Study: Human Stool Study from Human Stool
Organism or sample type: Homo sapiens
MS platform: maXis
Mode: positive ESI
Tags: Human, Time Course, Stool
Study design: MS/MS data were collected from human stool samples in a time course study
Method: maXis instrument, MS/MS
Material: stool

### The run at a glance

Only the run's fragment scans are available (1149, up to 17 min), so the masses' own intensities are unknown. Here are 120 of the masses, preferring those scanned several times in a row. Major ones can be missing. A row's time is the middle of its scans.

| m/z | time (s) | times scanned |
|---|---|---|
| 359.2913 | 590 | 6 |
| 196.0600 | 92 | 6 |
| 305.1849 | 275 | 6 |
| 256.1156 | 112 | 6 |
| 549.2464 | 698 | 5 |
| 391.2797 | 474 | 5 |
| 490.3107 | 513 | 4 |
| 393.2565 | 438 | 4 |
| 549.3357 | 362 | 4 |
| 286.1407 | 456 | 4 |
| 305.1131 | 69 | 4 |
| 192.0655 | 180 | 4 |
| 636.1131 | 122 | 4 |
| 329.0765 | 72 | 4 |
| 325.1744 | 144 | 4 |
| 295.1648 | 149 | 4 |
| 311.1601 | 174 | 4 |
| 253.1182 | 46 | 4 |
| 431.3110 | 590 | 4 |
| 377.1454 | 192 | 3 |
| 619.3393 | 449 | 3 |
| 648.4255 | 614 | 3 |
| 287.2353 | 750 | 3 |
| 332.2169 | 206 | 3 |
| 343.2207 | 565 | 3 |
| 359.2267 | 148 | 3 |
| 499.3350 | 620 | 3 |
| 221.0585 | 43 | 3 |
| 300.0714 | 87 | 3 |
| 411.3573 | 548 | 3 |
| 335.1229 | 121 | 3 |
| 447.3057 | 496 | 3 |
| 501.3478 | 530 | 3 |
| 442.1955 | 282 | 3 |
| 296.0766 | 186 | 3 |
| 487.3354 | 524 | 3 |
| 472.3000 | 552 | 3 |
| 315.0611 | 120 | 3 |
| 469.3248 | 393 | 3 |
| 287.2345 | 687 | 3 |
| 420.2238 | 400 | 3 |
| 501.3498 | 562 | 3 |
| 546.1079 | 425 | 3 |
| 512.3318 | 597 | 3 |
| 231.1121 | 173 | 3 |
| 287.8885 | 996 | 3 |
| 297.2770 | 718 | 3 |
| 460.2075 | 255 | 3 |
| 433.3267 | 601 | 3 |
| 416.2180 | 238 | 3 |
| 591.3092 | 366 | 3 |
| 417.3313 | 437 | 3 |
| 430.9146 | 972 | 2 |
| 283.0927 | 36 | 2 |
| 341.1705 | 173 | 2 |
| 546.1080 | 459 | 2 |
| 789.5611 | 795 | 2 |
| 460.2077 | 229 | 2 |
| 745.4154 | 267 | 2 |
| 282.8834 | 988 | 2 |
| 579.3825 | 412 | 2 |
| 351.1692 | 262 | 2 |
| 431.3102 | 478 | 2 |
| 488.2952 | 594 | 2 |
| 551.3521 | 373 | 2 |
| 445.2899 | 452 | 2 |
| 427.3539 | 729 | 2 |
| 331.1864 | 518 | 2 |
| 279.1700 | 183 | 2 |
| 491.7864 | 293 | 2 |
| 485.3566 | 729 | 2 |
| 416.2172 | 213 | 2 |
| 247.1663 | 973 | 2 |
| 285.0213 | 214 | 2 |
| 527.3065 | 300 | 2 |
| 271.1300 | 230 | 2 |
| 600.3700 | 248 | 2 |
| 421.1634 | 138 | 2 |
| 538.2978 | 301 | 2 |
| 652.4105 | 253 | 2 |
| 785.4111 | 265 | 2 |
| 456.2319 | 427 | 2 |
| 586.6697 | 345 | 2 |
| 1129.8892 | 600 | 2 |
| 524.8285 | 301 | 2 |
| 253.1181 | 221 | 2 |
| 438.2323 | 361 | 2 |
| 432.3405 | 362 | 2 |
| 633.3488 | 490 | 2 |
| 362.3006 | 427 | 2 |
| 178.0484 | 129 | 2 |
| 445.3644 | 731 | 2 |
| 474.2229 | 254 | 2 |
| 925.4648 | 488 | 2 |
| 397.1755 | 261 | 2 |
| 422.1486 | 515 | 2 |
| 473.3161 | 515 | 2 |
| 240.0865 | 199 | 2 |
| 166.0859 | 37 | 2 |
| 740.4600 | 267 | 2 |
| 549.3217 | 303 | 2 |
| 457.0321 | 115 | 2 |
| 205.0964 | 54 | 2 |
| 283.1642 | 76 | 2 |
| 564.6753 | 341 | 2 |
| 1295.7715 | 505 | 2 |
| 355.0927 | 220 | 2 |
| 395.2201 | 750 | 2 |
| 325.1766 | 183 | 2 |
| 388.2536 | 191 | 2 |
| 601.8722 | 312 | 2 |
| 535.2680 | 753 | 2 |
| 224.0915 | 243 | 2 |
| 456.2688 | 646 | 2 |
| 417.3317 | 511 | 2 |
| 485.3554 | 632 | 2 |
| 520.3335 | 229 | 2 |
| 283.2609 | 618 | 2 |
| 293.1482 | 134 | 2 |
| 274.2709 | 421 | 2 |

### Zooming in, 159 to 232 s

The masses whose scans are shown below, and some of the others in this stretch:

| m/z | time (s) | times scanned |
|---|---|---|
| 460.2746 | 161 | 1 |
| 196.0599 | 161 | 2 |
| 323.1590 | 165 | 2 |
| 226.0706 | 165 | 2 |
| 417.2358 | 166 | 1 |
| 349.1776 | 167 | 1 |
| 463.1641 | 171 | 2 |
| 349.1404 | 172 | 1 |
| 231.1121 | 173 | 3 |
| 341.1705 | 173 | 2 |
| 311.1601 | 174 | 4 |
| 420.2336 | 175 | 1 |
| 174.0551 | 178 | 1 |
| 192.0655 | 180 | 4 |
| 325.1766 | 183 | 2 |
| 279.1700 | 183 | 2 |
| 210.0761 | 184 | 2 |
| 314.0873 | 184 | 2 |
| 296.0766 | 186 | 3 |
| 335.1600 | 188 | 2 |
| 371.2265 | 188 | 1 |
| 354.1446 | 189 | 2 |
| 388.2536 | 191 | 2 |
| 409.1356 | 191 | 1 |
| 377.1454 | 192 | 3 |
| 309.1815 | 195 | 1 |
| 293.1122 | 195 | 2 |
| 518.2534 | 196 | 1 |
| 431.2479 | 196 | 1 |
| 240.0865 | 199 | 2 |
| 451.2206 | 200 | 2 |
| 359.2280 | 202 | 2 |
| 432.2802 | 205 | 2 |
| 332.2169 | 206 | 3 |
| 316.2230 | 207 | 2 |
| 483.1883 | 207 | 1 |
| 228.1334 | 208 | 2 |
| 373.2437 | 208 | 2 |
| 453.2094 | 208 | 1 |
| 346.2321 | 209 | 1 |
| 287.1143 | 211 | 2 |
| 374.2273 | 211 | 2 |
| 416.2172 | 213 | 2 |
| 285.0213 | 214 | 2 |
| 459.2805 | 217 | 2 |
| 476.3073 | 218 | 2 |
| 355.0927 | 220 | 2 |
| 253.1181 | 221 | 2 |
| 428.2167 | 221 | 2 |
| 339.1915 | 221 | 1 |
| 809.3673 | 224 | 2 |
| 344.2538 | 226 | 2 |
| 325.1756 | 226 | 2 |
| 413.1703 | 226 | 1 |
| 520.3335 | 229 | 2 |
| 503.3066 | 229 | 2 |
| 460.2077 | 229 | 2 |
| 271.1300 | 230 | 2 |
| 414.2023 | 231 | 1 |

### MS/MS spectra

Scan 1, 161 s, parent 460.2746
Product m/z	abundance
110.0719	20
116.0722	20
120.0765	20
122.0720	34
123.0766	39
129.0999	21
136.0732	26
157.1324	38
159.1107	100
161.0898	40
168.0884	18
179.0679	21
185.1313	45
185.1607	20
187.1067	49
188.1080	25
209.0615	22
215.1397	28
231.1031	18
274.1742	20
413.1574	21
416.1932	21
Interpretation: Fragments with one fitting formula: 116.0722 C5H10NO2+. Formula: undetermined. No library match.

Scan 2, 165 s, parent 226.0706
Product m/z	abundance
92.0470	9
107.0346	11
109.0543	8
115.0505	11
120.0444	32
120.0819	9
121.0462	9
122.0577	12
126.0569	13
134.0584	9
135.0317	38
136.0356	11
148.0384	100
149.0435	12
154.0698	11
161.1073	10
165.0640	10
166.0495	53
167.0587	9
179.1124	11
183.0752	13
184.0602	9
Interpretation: C10H12NO5+; most likely C10H11NO5 as [M+H]+. No structure assigned. Confidence 0.75.
Peak assignments:
- 107.0346 = C3H7O4+
- 120.0444 = C7H6NO+
- 120.0819 = C8H10N+
- 126.0569 = C6H8NO2+
- 134.0584 = C8H8NO+
- 148.0384 = C8H6NO2+
- 166.0495 = C8H8NO3+
- 184.0602 = C8H10NO4+

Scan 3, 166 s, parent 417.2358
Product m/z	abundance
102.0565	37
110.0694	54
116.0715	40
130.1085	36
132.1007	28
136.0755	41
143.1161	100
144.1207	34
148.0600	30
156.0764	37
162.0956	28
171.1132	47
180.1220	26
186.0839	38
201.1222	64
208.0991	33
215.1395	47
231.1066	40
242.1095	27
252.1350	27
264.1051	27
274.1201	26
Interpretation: Fragments with one fitting formula: 116.0715 C5H10NO2+, 102.0565 C4H8NO2+. Formula: undetermined. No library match.

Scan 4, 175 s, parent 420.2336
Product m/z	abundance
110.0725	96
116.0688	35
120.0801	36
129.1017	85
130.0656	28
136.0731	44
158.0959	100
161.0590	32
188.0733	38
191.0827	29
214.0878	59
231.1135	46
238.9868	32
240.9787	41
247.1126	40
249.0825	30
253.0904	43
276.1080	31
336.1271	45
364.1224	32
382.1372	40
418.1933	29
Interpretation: Fragments with one fitting formula: 130.0656 C9H8N+, 116.0688 C5H10NO2+. Possible markers: 130.0656 (indole methylene). Formula: undetermined. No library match.

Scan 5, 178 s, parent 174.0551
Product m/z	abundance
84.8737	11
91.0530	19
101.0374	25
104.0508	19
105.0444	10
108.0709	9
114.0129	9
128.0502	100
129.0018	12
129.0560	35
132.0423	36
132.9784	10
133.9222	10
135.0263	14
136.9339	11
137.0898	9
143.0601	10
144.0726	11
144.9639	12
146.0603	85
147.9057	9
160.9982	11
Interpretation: C10H8NO2+; most likely C10H7NO2 as [M+H]+. No structure assigned. Confidence 0.99.
Candidates, with the chance of each:
- 7% 1-Nitroso-2-naphthol, O=Nc1c(O)ccc2ccccc12 as [M+H]+
- 3% (2-oxo-2,3-dihydro-1H-indol-3-yl)acetic acid, O=C(O)CC1C(O)=Nc2ccccc21 as [M+H-H2O]+
- 3% 2-quinolinecarboxylic acid, O=C(O)c1ccc2ccccc2n1 as [M+H]+
- 87% none of these
Peak assignments:
- 91.0530 = C7H7+
- 101.0374 = C8H5+
- 104.0508 = C7H6N+
- 128.0502 = C9H6N+
- 146.0603 = C9H8NO+

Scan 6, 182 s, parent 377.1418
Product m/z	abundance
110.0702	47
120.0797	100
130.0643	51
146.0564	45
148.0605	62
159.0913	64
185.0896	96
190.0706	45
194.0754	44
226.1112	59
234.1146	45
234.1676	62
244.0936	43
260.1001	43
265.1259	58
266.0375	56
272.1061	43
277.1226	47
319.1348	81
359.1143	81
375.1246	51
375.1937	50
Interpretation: [M+H]+ of C17H20N4O6; a weak lead is Riboflavin, Cc1cc2nc3c(=O)[nH]c(=O)nc-3n(CC(O)C(O)C(O)CO)c2cc1C or something close to it. This scan alone may not settle the call. Confidence 0.63.
Candidates for C17H20N4O6 [M+H]+, with the chance of each:
- 35% Riboflavin, Cc1cc2nc3c(=O)[nH]c(=O)nc-3n(CC(O)C(O)C(O)CO)c2cc1C
- 5% Cc1ccc2c(nc3c(=O)[nH]c(=O)nc-3n2CC(O)C(O)C(O)CO)c1C
- 60% none of these
Peak assignments:
- 110.0702 = C5H8N3+
- 120.0797 = C8H10N+
- 130.0643 = C9H8N+
- 146.0564 = C4H8N3O3+
- 148.0605 = C5H10NO4+
- 159.0913 = C10H11N2+
- 190.0706 = C7H12NO5+
- 194.0754 = C5H12N3O5+
- 234.1146 = C13H16NO3+
- 244.0936 = C9H14N3O5+
- 272.1061 = C14H14N3O3+

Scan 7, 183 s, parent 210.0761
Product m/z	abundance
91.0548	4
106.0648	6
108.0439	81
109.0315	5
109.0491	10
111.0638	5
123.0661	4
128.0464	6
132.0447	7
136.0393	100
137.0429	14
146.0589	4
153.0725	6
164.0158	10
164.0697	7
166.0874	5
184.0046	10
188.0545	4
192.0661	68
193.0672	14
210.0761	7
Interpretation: Likely 2-hydroxy-5-(propanoylamino)benzoic acid, CCC(=O)Nc1ccc(O)c(C(=O)O)c1 (C10H11NO4, [M+H]+). Confidence 0.76. Class: Benzene and substituted derivatives.
Candidates for C10H11NO4 [M+H]+, with the chance of each:
- 76% 2-hydroxy-5-(propanoylamino)benzoic acid, CCC(=O)Nc1ccc(O)c(C(=O)O)c1
- 24% none of these
Peak assignments:
- 91.0548 = C7H7+
- 106.0648 = C7H8N+
- 108.0439 = C6H6NO+
- 132.0447 = C8H6NO+
- 136.0393 = C7H6NO2+
- 146.0589 = C9H8NO+
- 164.0697 = C9H10NO2+
- 166.0874 = C9H12NO2+
- 192.0661 = C10H10NO3+
- 210.0761 = precursor

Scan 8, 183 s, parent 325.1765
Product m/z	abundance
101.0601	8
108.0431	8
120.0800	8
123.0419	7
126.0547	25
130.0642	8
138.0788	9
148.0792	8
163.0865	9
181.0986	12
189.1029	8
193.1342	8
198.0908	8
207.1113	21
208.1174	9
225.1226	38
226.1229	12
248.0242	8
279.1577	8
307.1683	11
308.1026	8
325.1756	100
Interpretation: Neutral losses: H2O to 307.1683, C5H8O4 to 193.1342. Formula candidates: C16H25N2O5+ 0.56. The first would be C16H24N2O5 as [M+H]+. Assuming C16H25N2O5+: fragments: 307.1683 C16H23N2O4+, 226.1229 C15H16NO+, 225.1226 C11H17N2O3+, 207.1113 C11H15N2O2+, 198.0908 C13H12NO+, 193.1342 C11H17N2O+, 189.1029 C11H13N2O+, 181.0986 C9H13N2O2+, 163.0865 C9H11N2O+, 130.0642 C9H8N+, 126.0547 C6H8NO2+, 123.0419 C2H7N2O4+, 120.0800 C8H10N+, 108.0431 C6H6NO+, 101.0601 C5H9O2+. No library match.

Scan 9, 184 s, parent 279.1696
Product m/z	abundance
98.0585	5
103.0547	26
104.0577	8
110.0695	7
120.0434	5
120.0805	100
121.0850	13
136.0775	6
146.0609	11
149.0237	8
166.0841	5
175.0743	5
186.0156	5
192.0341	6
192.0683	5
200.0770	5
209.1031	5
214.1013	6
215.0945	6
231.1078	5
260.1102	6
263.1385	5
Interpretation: C15H23N2O3+; most likely C15H22N2O3 as [M+H]+. No structure assigned. Confidence 0.92. Class: Carboxylic acids and derivatives.
Peak assignments:
- 98.0585 = C5H8NO+
- 103.0547 = C8H7+
- 120.0434 = C7H6NO+
- 120.0805 = C8H10N+
- 136.0775 = C8H10NO+
- 146.0609 = C9H8NO+
- 149.0237 = C8H5O3+
- 175.0743 = C11H11O2+
- 263.1385 = C14H19N2O3+

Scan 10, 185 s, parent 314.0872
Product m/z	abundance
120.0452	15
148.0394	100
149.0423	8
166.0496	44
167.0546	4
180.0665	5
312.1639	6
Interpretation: C13H16NO8+; most likely C13H15NO8 as [M+H]+. No structure assigned. Confidence 0.96.
Peak assignments:
- 120.0452 = C7H6NO+
- 148.0394 = C8H6NO2+
- 166.0496 = C8H8NO3+
- 180.0665 = C9H10NO3+

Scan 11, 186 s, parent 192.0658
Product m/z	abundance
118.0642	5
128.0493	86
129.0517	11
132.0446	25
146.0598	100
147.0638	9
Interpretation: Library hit: (2-oxo-2,3-dihydro-1H-indol-3-yl)acetic acid; C10H9NO3; [M+H]+; O=C(O)CC1C(O)=Nc2ccccc21. Class: Indoles and derivatives.
Peak assignments:
- 118.0642 = C8H8N+
- 128.0493 = C9H6N+
- 132.0446 = C8H6NO+
- 146.0598 = C9H8NO+

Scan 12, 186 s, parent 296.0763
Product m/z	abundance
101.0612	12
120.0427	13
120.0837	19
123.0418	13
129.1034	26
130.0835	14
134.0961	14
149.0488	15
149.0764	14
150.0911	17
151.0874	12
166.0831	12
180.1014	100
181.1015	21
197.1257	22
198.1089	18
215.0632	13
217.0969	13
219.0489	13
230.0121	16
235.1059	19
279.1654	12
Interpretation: Ion formula C13H14NO7+; adduct and structure open. This ion alone may not settle the call. Some main peaks are unassigned, so the spectrum may be mixed.

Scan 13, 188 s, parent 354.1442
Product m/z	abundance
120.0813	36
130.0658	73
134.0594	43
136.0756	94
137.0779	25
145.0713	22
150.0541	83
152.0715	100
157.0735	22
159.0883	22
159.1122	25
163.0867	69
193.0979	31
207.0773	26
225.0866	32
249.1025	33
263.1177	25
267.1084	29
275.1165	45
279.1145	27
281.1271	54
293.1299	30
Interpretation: C19H20N3O4+; most likely C19H19N3O4 as [M+H]+. No structure assigned. This scan alone may not settle the call. Confidence 0.73.
Candidates for C19H19N3O4 [M+H]+, with the chance of each:
- 33% Cc1ncc(CO)c(C2NC(C(=O)O)Cc3c2[nH]c2ccccc32)c1O
- 7% Cc1ncc(CO)c(C=NC(Cc2c[nH]c3ccccc23)C(=O)O)c1O
- 60% none of these
Peak assignments:
- 120.0813 = C8H10N+
- 130.0658 = C9H8N+
- 134.0594 = C8H8NO+
- 136.0756 = C8H10NO+
- 150.0541 = C8H8NO2+
- 152.0715 = C8H10NO2+
- 163.0867 = C9H11N2O+
- 193.0979 = C10H13N2O2+
- 207.0773 = C10H11N2O3+
- 225.0866 = C10H13N2O4+
- 249.1025 = C16H13N2O+
- 263.1177 = C17H15N2O+
- 275.1165 = C18H15N2O+
- 279.1145 = C17H15N2O2+
- 281.1271 = C17H17N2O2+
- 293.1299 = C18H17N2O2+

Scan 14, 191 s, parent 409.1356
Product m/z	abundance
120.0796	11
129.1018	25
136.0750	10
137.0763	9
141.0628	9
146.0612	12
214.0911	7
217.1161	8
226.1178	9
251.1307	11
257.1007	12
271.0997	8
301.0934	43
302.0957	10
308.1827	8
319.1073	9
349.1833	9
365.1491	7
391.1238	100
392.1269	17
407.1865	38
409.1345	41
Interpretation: Neutral losses: H2O to 391.1238. Formula: undetermined. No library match.

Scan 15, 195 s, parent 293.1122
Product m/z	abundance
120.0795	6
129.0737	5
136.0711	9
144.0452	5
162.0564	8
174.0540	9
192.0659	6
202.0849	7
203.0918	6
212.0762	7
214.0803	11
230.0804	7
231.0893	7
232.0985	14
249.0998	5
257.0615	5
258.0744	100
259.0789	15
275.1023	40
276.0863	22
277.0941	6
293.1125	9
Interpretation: Ion formula C14H17N2O5+; adduct and structure open. Confidence 1.00.
Peak assignments:
- 120.0795 = C8H10N+
- 144.0452 = C9H6NO+
- 162.0564 = C9H8NO2+
- 174.0540 = C10H8NO2+
- 192.0659 = C10H10NO3+
- 202.0849 = C12H12NO2+
- 230.0804 = C13H12NO3+
- 232.0985 = C13H14NO3+
- 258.0744 = C14H12NO4+
- 275.1023 = C14H15N2O4+
- 276.0863 = C14H14NO5+
- 293.1125 = precursor

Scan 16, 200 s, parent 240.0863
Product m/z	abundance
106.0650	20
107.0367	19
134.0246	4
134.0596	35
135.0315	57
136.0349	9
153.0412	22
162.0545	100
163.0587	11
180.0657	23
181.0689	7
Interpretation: C11H14NO5+; most likely C11H13NO5 as [M+H]+. No structure assigned. Confidence 0.98. Class: Carboxylic acids and derivatives.
Peak assignments:
- 106.0650 = C7H8N+
- 134.0246 = C7H4NO2+
- 134.0596 = C8H8NO+
- 162.0545 = C9H8NO2+
- 180.0657 = C9H10NO3+

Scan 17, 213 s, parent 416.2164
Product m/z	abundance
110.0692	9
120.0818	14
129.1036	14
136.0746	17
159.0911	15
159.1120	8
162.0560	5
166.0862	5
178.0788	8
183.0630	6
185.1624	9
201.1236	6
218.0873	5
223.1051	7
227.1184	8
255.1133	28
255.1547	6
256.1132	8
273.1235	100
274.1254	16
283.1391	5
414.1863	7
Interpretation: Ion formula probably C20H31N3NaO5+. This ion alone may not settle the call. Confidence 0.66.
Peak assignments:
- 110.0692 = C3H9N3Na+
- 120.0818 = C8H10N+
- 129.1036 = C6H13N2O+
- 159.1120 = C7H15N2O2+
- 162.0560 = C9H8NO2+
- 166.0862 = C9H12NO2+
- 183.0630 = C7H12NaO4+
- 223.1051 = C9H16N2NaO3+
- 227.1184 = C14H15N2O+
- 255.1547 = C12H24NaO4+
- 256.1132 = C10H19NNaO5+

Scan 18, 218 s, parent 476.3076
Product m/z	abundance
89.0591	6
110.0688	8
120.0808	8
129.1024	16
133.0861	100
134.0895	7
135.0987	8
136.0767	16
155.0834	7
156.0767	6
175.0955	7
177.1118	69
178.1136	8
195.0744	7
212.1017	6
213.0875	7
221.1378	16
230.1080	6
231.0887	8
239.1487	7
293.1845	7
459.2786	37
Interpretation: Likely decaethylene glycol, OCCOCCOCCOCCOCCOCCOCCOCCOCCOCCO (C20H42O11, [M+NH4]+). This scan alone may not settle the call. Confidence 0.77.
Candidates for C20H42O11 [M+NH4]+, with the chance of each:
- 77% decaethylene glycol, OCCOCCOCCOCCOCCOCCOCCOCCOCCOCCO
- 23% none of these
Peak assignments:
- 89.0591 = C4H9O2+
- 133.0861 = C6H13O3+
- 175.0955 = C8H15O4+
- 177.1118 = C8H17O4+
- 221.1378 = C10H21O5+
- 239.1487 = C10H23O6+
- 459.2786 = C20H43O11+

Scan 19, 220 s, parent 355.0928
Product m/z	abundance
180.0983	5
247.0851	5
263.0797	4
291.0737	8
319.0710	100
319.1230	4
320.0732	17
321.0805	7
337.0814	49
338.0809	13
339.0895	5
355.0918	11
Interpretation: C18H15N2O6+; most likely C18H14N2O6 as [M+H]+. No structure assigned. Confidence 0.78.
Candidates for C18H14N2O6 [M+H]+, with the chance of each:
- 17% pyrazolofluostatin B, CC1(O)c2[nH]nc3c(O)c4c(c(c23)C(O)C1O)C(=O)c1cccc(O)c1-4
- 83% none of these
Peak assignments:
- 247.0851 = C16H11N2O+
- 263.0797 = C16H11N2O2+
- 319.0710 = C18H11N2O4+
- 337.0814 = C18H13N2O5+
- 355.0918 = precursor

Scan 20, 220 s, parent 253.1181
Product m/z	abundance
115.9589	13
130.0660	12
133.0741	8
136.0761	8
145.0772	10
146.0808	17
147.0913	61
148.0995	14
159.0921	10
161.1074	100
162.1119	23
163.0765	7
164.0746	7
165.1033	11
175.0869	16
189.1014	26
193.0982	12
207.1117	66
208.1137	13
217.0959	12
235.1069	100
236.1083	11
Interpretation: [M+H]+ of C12H16N2O4; a weak lead is 3-ethyl-2,5-pyrazinedipropanoic acid, CCc1nc(CCC(=O)O)cnc1CCC(=O)O or something close to it. Confidence 0.52. Class: Diazines.
Candidates for C12H16N2O4 [M+H]+, with the chance of each:
- 43% 3-ethyl-2,5-pyrazinedipropanoic acid, CCc1nc(CCC(=O)O)cnc1CCC(=O)O
- 11% Cc1nc(CCC(=O)O)c(C)nc1CCC(=O)O
- 3% O=C(O)CCCc1cnc(CCCC(=O)O)cn1 (in silico)
- 43% none of these
Peak assignments:
- 130.0660 = C9H8N+
- 136.0761 = C8H10NO+
- 145.0772 = C9H9N2+
- 146.0808 = C6H12NO3+
- 147.0913 = C9H11N2+
- 159.0921 = C10H11N2+
- 161.1074 = C10H13N2+
- 163.0765 = C10H11O2+
- 165.1033 = C9H13N2O+
- 175.0869 = C10H11N2O+
- 189.1014 = C11H13N2O+
- 193.0982 = C10H13N2O2+
- 207.1117 = C11H15N2O2+
- 217.0959 = C12H13N2O2+
- 235.1069 = C12H15N2O3+

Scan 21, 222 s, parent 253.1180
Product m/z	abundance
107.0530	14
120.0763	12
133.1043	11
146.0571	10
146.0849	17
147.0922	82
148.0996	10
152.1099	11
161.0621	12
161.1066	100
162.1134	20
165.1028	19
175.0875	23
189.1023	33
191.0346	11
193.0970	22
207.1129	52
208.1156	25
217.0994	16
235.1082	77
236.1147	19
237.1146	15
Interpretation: C12H17N2O4+; most likely C12H16N2O4 as [M+H]+. No structure assigned. Confidence 0.86.
Candidates for C12H16N2O4 [M+H]+, with the chance of each:
- 51% 3-ethyl-2,5-pyrazinedipropanoic acid, CCc1nc(CCC(=O)O)cnc1CCC(=O)O
- 7% Cc1nc(CCC(=O)O)c(C)nc1CCC(=O)O
- 42% none of these
Peak assignments:
- 147.0922 = C9H11N2+
- 161.1066 = C10H13N2+
- 165.1028 = C9H13N2O+
- 175.0875 = C10H11N2O+
- 189.1023 = C11H13N2O+
- 193.0970 = C10H13N2O2+
- 207.1129 = C11H15N2O2+
- 217.0994 = C12H13N2O2+
- 235.1082 = C12H15N2O3+

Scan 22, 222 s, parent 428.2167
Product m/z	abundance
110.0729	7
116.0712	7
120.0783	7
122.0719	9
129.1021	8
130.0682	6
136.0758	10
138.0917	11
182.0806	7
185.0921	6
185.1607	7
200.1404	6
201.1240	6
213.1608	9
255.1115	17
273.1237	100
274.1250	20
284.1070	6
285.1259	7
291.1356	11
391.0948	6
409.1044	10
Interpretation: Fragments with one fitting formula: 116.0712 C5H10NO2+. Formula candidates: C23H30N3O5+ 0.18. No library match.

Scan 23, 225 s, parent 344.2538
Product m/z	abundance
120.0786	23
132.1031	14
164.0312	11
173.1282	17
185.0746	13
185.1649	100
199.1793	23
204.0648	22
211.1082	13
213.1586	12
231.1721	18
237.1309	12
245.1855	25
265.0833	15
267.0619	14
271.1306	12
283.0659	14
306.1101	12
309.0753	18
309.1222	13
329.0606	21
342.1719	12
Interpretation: Ion formula probably C17H34N3O4+. This scan alone may not settle the call. Some main peaks are unassigned, so the spectrum may be mixed.

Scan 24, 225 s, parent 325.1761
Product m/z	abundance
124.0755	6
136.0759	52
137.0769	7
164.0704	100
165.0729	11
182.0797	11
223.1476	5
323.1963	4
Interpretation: Ion formula probably C16H25N2O5+. The call may need more than this one scan. Confidence 0.66.
Peak assignments:
- 124.0755 = C7H10NO+
- 136.0759 = C8H10NO+
- 164.0704 = C9H10NO2+
- 182.0797 = C9H12NO3+

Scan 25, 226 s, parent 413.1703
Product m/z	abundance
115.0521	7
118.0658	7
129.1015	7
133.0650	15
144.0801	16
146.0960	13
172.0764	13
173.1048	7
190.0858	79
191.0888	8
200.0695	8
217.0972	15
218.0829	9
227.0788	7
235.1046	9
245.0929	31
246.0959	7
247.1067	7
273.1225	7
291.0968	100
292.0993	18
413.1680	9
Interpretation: C22H25N2O6+; most likely C22H24N2O6 as [M+H]+. No structure assigned. Confidence 0.92. Class: Carboxylic acids and derivatives.
Candidates for C22H24N2O6 [M+H]+, with the chance of each:
- 15% O=C(O)CN1C(=O)C(NC(CC(O)c2ccccc2)C(=O)O)CCc2ccccc21 (in silico)
- 85% none of these
Peak assignments:
- 115.0521 = C4H7N2O2+
- 118.0658 = C8H8N+
- 129.1015 = C6H13N2O+
- 133.0650 = C9H9O+
- 144.0801 = C10H10N+
- 146.0960 = C10H12N+
- 172.0764 = C11H10NO+
- 190.0858 = C11H12NO2+
- 200.0695 = C12H10NO2+
- 217.0972 = C12H13N2O2+
- 218.0829 = C12H12NO3+
- 245.0929 = C13H13N2O3+
- 247.1067 = C13H15N2O3+
- 273.1225 = C15H17N2O3+
- 291.0968 = C14H15N2O5+
- 413.1680 = precursor

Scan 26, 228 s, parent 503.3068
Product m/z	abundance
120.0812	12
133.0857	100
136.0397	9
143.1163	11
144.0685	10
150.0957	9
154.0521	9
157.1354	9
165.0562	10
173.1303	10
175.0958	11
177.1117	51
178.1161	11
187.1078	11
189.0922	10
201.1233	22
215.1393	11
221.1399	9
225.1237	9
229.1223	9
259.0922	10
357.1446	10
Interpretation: Fragments with one fitting formula: 157.1354 C8H17N2O+. Formula: undetermined. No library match.

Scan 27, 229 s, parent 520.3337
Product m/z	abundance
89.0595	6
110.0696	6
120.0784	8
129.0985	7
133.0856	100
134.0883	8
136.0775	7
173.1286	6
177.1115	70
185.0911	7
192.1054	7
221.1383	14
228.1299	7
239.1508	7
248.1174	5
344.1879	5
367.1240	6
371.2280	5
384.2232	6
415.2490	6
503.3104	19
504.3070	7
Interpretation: Likely undecaethylene glycol, OCCOCCOCCOCCOCCOCCOCCOCCOCCOCCOCCO (C22H46O12, [M+NH4]+). Confidence 0.85. Class: Organooxygen compounds.
Candidates for C22H46O12 [M+NH4]+, with the chance of each:
- 85% undecaethylene glycol, OCCOCCOCCOCCOCCOCCOCCOCCOCCOCCOCCO
- 15% none of these
Peak assignments:
- 89.0595 = C4H9O2+
- 133.0856 = C6H13O3+
- 177.1115 = C8H17O4+
- 221.1383 = C10H21O5+
- 239.1508 = C10H23O6+
- 344.1879 = C13H30NO9+
- 371.2280 = C16H35O9+
- 415.2490 = C18H39O10+
- 503.3104 = C22H47O12+
- 504.3070 = C21H46NO12+

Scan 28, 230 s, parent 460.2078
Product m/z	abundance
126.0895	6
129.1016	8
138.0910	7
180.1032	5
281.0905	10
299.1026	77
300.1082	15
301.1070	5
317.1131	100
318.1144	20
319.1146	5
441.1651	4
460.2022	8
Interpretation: Ion formula probably C23H30N3O7+. Confidence 0.73.
Peak assignments:
- 126.0895 = C7H12NO+
- 129.1016 = C6H13N2O+
- 138.0910 = C8H12NO+
- 180.1032 = C10H14NO2+
- 281.0905 = C16H13N2O3+
- 299.1026 = C16H15N2O4+
- 317.1131 = C16H17N2O5+
- 319.1146 = C17H19O6+

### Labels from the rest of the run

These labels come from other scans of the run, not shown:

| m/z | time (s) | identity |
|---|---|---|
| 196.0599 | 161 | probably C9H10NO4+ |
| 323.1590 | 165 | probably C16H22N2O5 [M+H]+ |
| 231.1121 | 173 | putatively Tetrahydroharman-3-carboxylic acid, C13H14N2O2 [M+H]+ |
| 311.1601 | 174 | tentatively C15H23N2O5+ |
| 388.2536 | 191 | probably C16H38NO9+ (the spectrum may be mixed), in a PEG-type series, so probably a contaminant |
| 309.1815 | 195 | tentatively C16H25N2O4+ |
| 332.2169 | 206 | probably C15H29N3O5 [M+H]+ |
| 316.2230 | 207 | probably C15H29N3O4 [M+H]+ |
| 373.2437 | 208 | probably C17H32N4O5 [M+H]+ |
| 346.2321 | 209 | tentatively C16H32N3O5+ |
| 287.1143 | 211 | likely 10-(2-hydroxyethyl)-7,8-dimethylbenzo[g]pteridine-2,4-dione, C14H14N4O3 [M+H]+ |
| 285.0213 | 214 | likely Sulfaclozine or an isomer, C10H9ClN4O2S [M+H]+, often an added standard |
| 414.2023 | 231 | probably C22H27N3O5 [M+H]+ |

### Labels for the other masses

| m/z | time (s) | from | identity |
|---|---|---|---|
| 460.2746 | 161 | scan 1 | not assigned |
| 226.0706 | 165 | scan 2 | probably C10H11NO5 [M+H]+ |
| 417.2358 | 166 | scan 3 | not assigned |
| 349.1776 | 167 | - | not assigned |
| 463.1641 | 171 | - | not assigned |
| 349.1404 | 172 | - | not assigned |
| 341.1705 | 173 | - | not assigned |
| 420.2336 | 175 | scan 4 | not assigned |
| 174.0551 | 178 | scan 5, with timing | probably [M+H-H2O]+ of the molecule that gives 192.0655 (putatively (2-oxo-2,3-dihydro-1H-indol-3-yl)acetic acid) |
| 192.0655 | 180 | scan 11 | putatively (2-oxo-2,3-dihydro-1H-indol-3-yl)acetic acid, C10H9NO3 [M+H]+ |
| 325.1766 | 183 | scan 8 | not assigned |
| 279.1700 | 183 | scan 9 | probably C15H22N2O3 [M+H]+ |
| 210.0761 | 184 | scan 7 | likely 2-hydroxy-5-(propanoylamino)benzoic acid, C10H11NO4 [M+H]+ |
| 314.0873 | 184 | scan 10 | probably C13H15NO8 [M+H]+ |
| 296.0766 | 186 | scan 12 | probably C13H14NO7+ (the spectrum may be mixed) |
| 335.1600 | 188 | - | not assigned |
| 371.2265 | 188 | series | likely a PEG-type polymer or detergent, in a series with steps of C2H4O |
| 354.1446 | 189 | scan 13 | probably C19H19N3O4 [M+H]+ |
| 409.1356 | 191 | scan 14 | not assigned |
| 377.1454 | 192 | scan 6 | tentatively Riboflavin or an isomer, C17H20N4O6 [M+H]+ |
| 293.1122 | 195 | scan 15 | C14H17N2O5+ |
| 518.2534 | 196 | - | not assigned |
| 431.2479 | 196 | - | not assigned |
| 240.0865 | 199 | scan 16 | probably C11H13NO5 [M+H]+ |
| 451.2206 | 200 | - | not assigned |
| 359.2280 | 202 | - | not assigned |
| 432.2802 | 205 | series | likely a PEG-type polymer or detergent, in a series with steps of C2H4O |
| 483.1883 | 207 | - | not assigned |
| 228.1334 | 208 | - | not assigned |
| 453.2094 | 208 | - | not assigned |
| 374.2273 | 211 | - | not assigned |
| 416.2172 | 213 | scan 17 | tentatively C20H31N3NaO5+ |
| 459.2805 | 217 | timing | probably [M+H]+ of the molecule that gives 476.3073 (likely decaethylene glycol), usually a lab contaminant |
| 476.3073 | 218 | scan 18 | likely decaethylene glycol, C20H42O11 [M+NH4]+, usually a lab contaminant |
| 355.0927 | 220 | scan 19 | probably C18H14N2O6 [M+H]+ |
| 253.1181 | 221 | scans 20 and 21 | tentatively 3-ethyl-2,5-pyrazinedipropanoic acid or an isomer, C12H16N2O4 [M+H]+ |
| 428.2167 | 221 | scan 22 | not assigned |
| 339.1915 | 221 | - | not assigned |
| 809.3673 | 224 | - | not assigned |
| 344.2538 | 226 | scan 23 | tentatively C17H34N3O4+ (the spectrum may be mixed) |
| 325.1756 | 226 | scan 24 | tentatively C16H25N2O5+ |
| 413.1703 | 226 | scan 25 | probably C22H24N2O6 [M+H]+ |
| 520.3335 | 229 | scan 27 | likely undecaethylene glycol, C22H46O12 [M+NH4]+, usually a lab contaminant |
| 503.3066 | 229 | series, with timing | probably [M+H]+ of the molecule that gives 520.3335 (likely undecaethylene glycol), usually a lab contaminant |
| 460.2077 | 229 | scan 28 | tentatively C23H30N3O7+ |
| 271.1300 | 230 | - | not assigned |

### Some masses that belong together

- At 180 s, 2 masses probably come from one molecule, putatively (2-oxo-2,3-dihydro-1H-indol-3-yl)acetic acid (C10H9NO3): 192.0655 [M+H]+ and 174.0551 [M+H-H2O]+.
- At 218 s, 2 masses probably come from one molecule, likely decaethylene glycol (C20H42O11), usually a lab contaminant: 476.3073 [M+NH4]+ and 459.2805 [M+H]+.
- At 229 s, 2 masses probably come from one molecule, likely undecaethylene glycol (C22H46O12), usually a lab contaminant: 520.3335 [M+NH4]+ and 503.3066 [M+H]+.